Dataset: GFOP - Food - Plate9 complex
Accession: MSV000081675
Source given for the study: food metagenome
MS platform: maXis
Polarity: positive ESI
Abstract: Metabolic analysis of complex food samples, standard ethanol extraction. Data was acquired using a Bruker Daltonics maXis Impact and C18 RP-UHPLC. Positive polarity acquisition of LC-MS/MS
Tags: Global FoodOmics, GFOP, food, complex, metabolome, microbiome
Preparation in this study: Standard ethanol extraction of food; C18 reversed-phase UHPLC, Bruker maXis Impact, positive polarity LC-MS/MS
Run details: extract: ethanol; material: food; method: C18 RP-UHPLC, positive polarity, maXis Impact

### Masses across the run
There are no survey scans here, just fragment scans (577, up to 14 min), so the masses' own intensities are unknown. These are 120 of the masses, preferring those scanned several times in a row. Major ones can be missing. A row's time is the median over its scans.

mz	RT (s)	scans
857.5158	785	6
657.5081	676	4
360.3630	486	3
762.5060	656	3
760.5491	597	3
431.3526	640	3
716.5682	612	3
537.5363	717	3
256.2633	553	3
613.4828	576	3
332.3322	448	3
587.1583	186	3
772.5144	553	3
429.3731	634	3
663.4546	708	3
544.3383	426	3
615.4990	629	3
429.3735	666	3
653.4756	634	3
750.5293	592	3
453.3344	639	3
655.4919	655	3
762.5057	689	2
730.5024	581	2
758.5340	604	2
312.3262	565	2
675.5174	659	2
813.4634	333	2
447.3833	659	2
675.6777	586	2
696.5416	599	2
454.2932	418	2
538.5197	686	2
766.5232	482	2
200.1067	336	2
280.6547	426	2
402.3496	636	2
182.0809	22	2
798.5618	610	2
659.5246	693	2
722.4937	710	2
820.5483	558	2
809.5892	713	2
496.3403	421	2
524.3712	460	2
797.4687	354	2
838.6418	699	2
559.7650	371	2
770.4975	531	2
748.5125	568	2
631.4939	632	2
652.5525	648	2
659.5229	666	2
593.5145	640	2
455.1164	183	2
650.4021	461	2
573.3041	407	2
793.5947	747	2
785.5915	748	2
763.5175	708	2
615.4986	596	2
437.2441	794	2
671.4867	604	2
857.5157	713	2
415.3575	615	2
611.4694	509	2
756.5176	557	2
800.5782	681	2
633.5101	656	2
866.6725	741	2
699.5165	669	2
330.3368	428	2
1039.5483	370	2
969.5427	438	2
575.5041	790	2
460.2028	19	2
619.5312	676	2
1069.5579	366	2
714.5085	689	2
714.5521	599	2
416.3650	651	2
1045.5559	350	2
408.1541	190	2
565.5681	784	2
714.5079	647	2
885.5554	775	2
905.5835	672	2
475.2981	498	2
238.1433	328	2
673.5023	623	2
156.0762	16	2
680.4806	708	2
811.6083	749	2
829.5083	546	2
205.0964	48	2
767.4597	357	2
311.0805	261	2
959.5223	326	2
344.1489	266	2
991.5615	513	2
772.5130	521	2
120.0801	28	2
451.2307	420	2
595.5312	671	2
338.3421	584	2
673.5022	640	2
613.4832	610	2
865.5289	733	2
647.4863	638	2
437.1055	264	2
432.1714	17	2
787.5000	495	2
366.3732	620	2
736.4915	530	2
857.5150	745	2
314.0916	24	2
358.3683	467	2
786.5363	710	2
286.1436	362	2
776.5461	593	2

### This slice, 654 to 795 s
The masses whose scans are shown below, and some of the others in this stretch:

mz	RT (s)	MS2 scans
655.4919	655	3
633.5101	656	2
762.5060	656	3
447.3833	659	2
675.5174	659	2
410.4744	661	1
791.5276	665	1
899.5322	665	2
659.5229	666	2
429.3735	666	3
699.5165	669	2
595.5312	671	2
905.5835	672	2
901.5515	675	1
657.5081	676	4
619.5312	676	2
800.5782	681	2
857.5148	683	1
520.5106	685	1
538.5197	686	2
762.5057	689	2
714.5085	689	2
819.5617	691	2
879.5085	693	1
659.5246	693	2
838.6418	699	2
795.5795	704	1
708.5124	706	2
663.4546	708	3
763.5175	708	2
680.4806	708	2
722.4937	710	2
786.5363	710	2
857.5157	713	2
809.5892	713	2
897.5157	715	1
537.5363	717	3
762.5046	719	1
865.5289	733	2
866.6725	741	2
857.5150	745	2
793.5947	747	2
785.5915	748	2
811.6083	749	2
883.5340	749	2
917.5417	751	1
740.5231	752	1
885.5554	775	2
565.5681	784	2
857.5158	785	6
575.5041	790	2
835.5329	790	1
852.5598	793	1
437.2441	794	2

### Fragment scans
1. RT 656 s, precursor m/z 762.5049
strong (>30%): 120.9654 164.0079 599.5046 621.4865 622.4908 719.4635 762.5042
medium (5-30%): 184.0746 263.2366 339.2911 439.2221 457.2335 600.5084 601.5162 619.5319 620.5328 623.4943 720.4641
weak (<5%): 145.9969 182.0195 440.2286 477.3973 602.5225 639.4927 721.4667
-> Composition C41H74NNaO8P+; not identified further. Confidence 0.95. Class: Glycerophospholipids.
Peak formulas, by exact mass: 762.5042 precursor; 720.4641 C39H70NaO8P+•; 621.4865 C37H68NO4P+•; 457.2335 C23H38O7P+; 263.2366 C18H31O+; 184.0746 C12H10NO+; 164.0079 C2H8NNaO4P+

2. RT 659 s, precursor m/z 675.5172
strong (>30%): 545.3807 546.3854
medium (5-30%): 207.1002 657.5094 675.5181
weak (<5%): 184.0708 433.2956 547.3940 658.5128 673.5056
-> Ion formula probably C39H72NaO7+. Confidence 0.51.
Peak formulas, by exact mass: 675.5181 precursor; 547.3940 C31H56NaO6+ (loss of C8H16O); 545.3807 C31H54NaO6+ (loss of C8H18O); 207.1002 C12H15O3+

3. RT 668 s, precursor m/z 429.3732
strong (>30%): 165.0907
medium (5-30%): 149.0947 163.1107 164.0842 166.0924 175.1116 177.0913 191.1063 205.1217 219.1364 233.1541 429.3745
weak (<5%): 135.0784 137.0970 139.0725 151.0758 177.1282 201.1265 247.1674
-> Composition C29H49O2+; not identified further. Confidence 0.99. Class: Prenol lipids.
Structure candidates, most likely first: Cc1c(C)c2c(c(C)c1O)C=CC(C)(CCCC(C)CCCC(C)CCCC(C)C)O2 as [M+H]+ (0.12); Tocopherylquinone, CC1=C(C)C(=O)C(CCC(C)(O)CCCC(C)CCCC(C)CCCC(C)C)=C(C)C1=O as [M+H-H2O]+ (0.09); Cc1c(C)c2c(c(C)c1O)CCC(C)(CCCC(C)CCCC(C)CCCC(C)(C)O)O2 as [M+H-H2O]+ (0.04); 13-hydroxy-alpha-tocopherol, Cc1c(C)c2c(c(C)c1O)CCC(C)(CCCC(C)CCCC(C)CCCC(C)CO)O2 as [M+H-H2O]+ (0.03); not listed (0.72)
Peak formulas, by exact mass: 429.3745 precursor; 219.1364 C14H19O2+; 205.1217 C13H17O2+; 191.1063 C12H15O2+; 175.1116 C12H15O+; 165.0907 C10H13O2+; 163.1107 C11H15O+; 149.0947 C10H13O+

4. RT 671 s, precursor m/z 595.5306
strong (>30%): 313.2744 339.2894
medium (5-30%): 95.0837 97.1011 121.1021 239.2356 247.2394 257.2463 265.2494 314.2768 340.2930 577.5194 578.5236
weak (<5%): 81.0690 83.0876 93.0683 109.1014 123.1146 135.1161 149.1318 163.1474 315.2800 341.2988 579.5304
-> Composition C37H71O5+; not identified further.

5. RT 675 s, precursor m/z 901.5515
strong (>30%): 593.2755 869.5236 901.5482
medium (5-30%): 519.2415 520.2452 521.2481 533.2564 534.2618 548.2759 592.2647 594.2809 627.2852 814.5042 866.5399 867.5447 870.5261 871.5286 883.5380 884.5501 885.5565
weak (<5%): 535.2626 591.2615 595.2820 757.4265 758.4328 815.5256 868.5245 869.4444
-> Losses from the precursor: H2O to 883.5380, CH4O to 869.5236.

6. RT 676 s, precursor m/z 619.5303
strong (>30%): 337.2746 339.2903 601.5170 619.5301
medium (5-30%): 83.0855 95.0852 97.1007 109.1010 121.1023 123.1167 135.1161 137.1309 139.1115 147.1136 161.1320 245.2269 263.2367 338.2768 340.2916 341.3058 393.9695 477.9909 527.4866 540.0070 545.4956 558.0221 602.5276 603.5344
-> Losses from the precursor: H2O to 601.5170. By mass alone: 161.1320 C12H17+, 139.1115 C9H15O+, 137.1309 C10H17+, 135.1161 C10H15+, 123.1167 C9H15+, 109.1010 C8H13+, 97.1007 C7H13+, 95.0852 C7H11+, 83.0855 C6H11+.

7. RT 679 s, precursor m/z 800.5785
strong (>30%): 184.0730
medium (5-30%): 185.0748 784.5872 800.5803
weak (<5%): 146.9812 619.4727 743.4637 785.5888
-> Lipid PC 36:3;O (C44H82NO9P, [M+H]+); chains and positions are not fixed. Confidence 0.95.
Peak formulas, by exact mass: 800.5803 precursor; 184.0730 C5H15NO4P+

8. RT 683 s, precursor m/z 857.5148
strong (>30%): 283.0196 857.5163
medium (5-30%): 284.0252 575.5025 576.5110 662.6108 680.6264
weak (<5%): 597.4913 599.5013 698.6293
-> C43H79NaO13P+; most likely C43H79O13P as [M+Na]+. No structure assigned. Confidence 0.97. Class: Glycerophospholipids.
Peak formulas, by exact mass: 857.5163 precursor; 575.5025 C37H67O4+

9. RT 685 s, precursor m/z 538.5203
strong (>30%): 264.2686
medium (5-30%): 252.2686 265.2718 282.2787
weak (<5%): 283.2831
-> Lipid: Cer 18:1;O2/16:0 (C34H67NO3, [M+H]+). Double-bond positions are not determined.
Peak formulas, by exact mass: 282.2787 C18H36NO+; 264.2686 C18H34N+; 252.2686 C17H34N+

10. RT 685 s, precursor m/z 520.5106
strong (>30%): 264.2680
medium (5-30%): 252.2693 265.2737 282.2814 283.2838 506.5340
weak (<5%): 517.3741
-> Elutes with scan 9, and together they fit one molecule, C34H67NO3, as [M+H]+ there and [M+H-H2O]+ here. Lipid: Cer 18:1;O2/16:0 (C34H67NO3, [M+H-H2O]+). Double-bond positions are not determined.
Peak formulas, by exact mass: 264.2680 C18H34N+

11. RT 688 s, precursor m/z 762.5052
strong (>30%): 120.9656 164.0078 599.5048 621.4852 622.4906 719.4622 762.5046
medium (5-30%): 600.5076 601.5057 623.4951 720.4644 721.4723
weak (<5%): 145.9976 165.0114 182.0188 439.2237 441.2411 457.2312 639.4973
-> C41H74NNaO8P+; most likely C41H74NO8P as [M+Na]+. No structure assigned. Confidence 0.95. Class: Glycerophospholipids.
Peak formulas, by exact mass: 762.5046 precursor; 721.4723 C39H71NaO8P+ (loss of C2H3N); 719.4622 C39H69NaO8P+ (loss of C2H5N); 182.0188 C2H10NNaO5P+; 164.0078 C2H8NNaO4P+

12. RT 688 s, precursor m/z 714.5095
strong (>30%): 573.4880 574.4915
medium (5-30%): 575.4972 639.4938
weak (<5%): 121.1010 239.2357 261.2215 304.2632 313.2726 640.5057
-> Lipid: PE 34:3 (C39H72NO8P, [M+H]+). Sum composition; the individual chains are not resolved.
Peak formulas, by exact mass: 573.4880 C37H65O4+ (loss of C2H8NO4P); 313.2726 C19H37O3+

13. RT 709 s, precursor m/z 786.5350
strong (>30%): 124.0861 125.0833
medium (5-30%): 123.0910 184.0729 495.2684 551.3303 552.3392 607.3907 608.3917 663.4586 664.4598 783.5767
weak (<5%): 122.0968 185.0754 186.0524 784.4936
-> By mass alone: 124.0861 C6H10N3+, 123.0910 C7H11N2+.

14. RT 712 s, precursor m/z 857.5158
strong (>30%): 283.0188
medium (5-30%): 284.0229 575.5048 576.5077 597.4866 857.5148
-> C43H79NaO13P+; most likely C43H79O13P as [M+Na]+. No structure assigned. Confidence 0.99. Class: Glycerophospholipids.
Peak formulas, by exact mass: 857.5148 precursor; 597.4866 C39H65O4+

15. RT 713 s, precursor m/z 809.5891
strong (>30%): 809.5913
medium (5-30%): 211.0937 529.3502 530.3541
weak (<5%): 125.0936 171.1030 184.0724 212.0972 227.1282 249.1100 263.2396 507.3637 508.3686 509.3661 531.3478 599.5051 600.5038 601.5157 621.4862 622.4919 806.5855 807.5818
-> Ion formula probably C44H84NNaO8P+. What was isolated is the M+1 isotope of that ion. Confidence 0.51.

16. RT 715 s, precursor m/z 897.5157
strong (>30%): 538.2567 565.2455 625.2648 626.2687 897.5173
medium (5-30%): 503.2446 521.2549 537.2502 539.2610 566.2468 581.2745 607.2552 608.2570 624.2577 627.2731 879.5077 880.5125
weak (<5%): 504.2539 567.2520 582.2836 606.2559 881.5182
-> C55H69N4O7+; most likely C55H68N4O7 as [M+H]+. No structure assigned. Confidence 0.74. Class: Tetrapyrroles and derivatives.
Peak formulas, by exact mass: 897.5173 precursor; 582.2836 C36H40NO6+; 565.2455 C38H33N2O3+; 538.2567 C34H36NO5+

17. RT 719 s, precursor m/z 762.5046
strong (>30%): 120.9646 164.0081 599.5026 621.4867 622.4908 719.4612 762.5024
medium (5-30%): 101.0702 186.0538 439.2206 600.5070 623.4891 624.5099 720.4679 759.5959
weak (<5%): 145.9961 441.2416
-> C41H74NNaO8P+; most likely C41H74NO8P as [M+Na]+. No structure assigned. Confidence 0.94. Class: Glycerophospholipids.
Peak formulas, by exact mass: 762.5024 precursor; 720.4679 C39H70NaO8P+•; 719.4612 C39H69NaO8P+ (loss of C2H5N); 624.5099 C37H71NO4P+ (loss of C4H3NaO4); 621.4867 C37H68NO4P+•; 599.5026 C39H67O4+ (loss of C2H7NNaO4P); 186.0538 C11H8NO2+; 164.0081 C2H8NNaO4P+; 145.9961 C2H6NNaO3P+

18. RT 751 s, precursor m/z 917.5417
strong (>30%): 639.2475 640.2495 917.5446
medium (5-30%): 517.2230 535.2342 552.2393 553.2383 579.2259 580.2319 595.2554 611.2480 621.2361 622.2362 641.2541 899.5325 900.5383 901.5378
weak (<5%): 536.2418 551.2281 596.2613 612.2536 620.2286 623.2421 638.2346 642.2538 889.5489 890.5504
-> Ion formula probably C55H73N4O8+. Confidence 0.59.
Peak formulas, by exact mass: 917.5446 precursor; 900.5383 C55H72N4O7+•; 899.5325 C55H71N4O7+ (loss of H2O); 621.2361 C37H35NO8+•; 611.2480 C34H35N4O7+; 595.2554 C34H35N4O6+; 552.2393 C37H32N2O3+•; 551.2281 C32H31N4O5+; 536.2418 C34H34NO5+; 535.2342 C32H31N4O4+; 517.2230 C32H29N4O3+

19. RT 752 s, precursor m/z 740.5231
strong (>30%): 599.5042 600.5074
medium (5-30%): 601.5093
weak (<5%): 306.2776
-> PE 36:4, C41H74NO8P, [M+H]+; phosphatidylethanolamine by its class-specific fragments.

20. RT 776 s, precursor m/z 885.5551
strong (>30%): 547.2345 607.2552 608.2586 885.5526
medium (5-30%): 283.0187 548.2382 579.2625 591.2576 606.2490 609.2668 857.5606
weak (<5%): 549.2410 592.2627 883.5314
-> C55H73N4O6+; most likely C55H72N4O6 as [M+H]+. No structure assigned. Confidence 0.89. Class: Tetrapyrroles and derivatives.
Peak formulas, by exact mass: 885.5526 precursor; 609.2668 C35H37N4O6+; 607.2552 C35H35N4O6+; 591.2576 C35H35N4O5+; 547.2345 C33H31N4O4+

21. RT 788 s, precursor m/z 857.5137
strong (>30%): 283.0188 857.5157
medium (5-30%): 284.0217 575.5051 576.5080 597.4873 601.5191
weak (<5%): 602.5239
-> C43H79NaO13P+; most likely C43H79O13P as [M+Na]+. No structure assigned. Confidence 0.99. Class: Glycerophospholipids.
Peak formulas, by exact mass: 857.5157 precursor; 601.5191 C39H69O4+; 597.4873 C39H65O4+

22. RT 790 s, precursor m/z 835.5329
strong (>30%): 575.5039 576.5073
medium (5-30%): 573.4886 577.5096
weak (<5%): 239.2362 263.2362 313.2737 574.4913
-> C43H80O13P+; most likely C43H79O13P as [M+H]+. No structure assigned. Confidence 0.94. Class: Glycerophospholipids.
Peak formulas, by exact mass: 575.5039 C37H67O4+; 313.2737 C19H37O3+; 263.2362 C18H31O+; 239.2362 C16H31O+

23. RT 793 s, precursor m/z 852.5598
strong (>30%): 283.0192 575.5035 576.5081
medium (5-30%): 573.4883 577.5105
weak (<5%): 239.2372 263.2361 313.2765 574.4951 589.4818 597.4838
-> Elutes with scan 22, and the two masses fit one molecule, C43H79O13P, as [M+H]+ there and [M+NH4]+ here. So this ion is probably C43H83NO13P+.
Peak formulas, by exact mass: 283.0192 C8H12O9P+; 239.2372 C16H31O+

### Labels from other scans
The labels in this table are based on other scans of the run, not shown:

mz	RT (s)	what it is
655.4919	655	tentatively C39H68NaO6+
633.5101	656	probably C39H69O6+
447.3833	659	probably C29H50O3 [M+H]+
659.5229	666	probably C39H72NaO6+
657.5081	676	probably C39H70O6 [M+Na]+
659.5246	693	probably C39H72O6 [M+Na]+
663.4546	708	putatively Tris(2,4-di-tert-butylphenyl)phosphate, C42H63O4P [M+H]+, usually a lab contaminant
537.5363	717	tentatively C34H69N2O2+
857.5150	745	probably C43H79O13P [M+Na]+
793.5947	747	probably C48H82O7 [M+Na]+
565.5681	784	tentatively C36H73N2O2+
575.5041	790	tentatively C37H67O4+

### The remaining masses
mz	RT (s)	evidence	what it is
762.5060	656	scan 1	C41H74NNaO8P+
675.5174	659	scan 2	tentatively C39H72NaO7+
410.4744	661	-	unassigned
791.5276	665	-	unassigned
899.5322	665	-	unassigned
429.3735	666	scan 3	C29H49O2+
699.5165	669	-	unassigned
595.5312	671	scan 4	probably C37H71O5+
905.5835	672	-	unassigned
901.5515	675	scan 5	unassigned
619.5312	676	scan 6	unassigned
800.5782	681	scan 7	PC 36:3;O, C44H82NO9P [M+H]+
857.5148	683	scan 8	probably C43H79O13P [M+Na]+
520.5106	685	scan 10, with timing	probably [M+H-H2O]+ of the molecule that gives 538.5197 (Cer 18:1;O2/16:0)
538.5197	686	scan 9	Cer 18:1;O2/16:0, C34H67NO3 [M+H]+
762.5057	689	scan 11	probably C41H74NO8P [M+Na]+
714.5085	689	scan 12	PE 34:3, C39H72NO8P [M+H]+
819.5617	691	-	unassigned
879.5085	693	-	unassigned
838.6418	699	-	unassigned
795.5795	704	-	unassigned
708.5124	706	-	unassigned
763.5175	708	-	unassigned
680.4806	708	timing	probably [M+NH4]+ of the molecule that gives 663.4546 (putatively Tris(2,4-di-tert-butylphenyl)phosphate), usually a lab contaminant
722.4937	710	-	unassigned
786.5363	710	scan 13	unassigned
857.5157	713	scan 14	probably C43H79O13P [M+Na]+
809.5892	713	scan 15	perhaps an isotope peak of C44H84NNaO8P+
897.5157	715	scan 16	probably C55H68N4O7 [M+H]+
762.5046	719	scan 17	probably C41H74NO8P [M+Na]+
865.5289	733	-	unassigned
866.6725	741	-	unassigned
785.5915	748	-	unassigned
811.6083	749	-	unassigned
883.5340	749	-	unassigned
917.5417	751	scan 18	tentatively C55H73N4O8+
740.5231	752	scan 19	PE 36:4, C41H74NO8P [M+H]+
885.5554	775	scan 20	probably C55H72N4O6 [M+H]+
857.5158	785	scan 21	probably C43H79O13P [M+Na]+
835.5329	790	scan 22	probably C43H79O13P [M+H]+
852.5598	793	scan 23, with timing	probably [M+NH4]+ of the molecule that gives 835.5329 (C43H79O13P)
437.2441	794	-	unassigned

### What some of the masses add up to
- At 686 s, 2 masses probably come from one molecule, Cer 18:1;O2/16:0 (C34H67NO3): 538.5197 [M+H]+ and 520.5106 [M+H-H2O]+.
- At 708 s, 2 masses probably come from one molecule, putatively Tris(2,4-di-tert-butylphenyl)phosphate (C42H63O4P), usually a lab contaminant: 663.4546 [M+H]+ and 680.4806 [M+NH4]+.
- At 790 s, 2 masses probably come from one molecule, C43H79O13P: 835.5329 [M+H]+ and 852.5598 [M+NH4]+.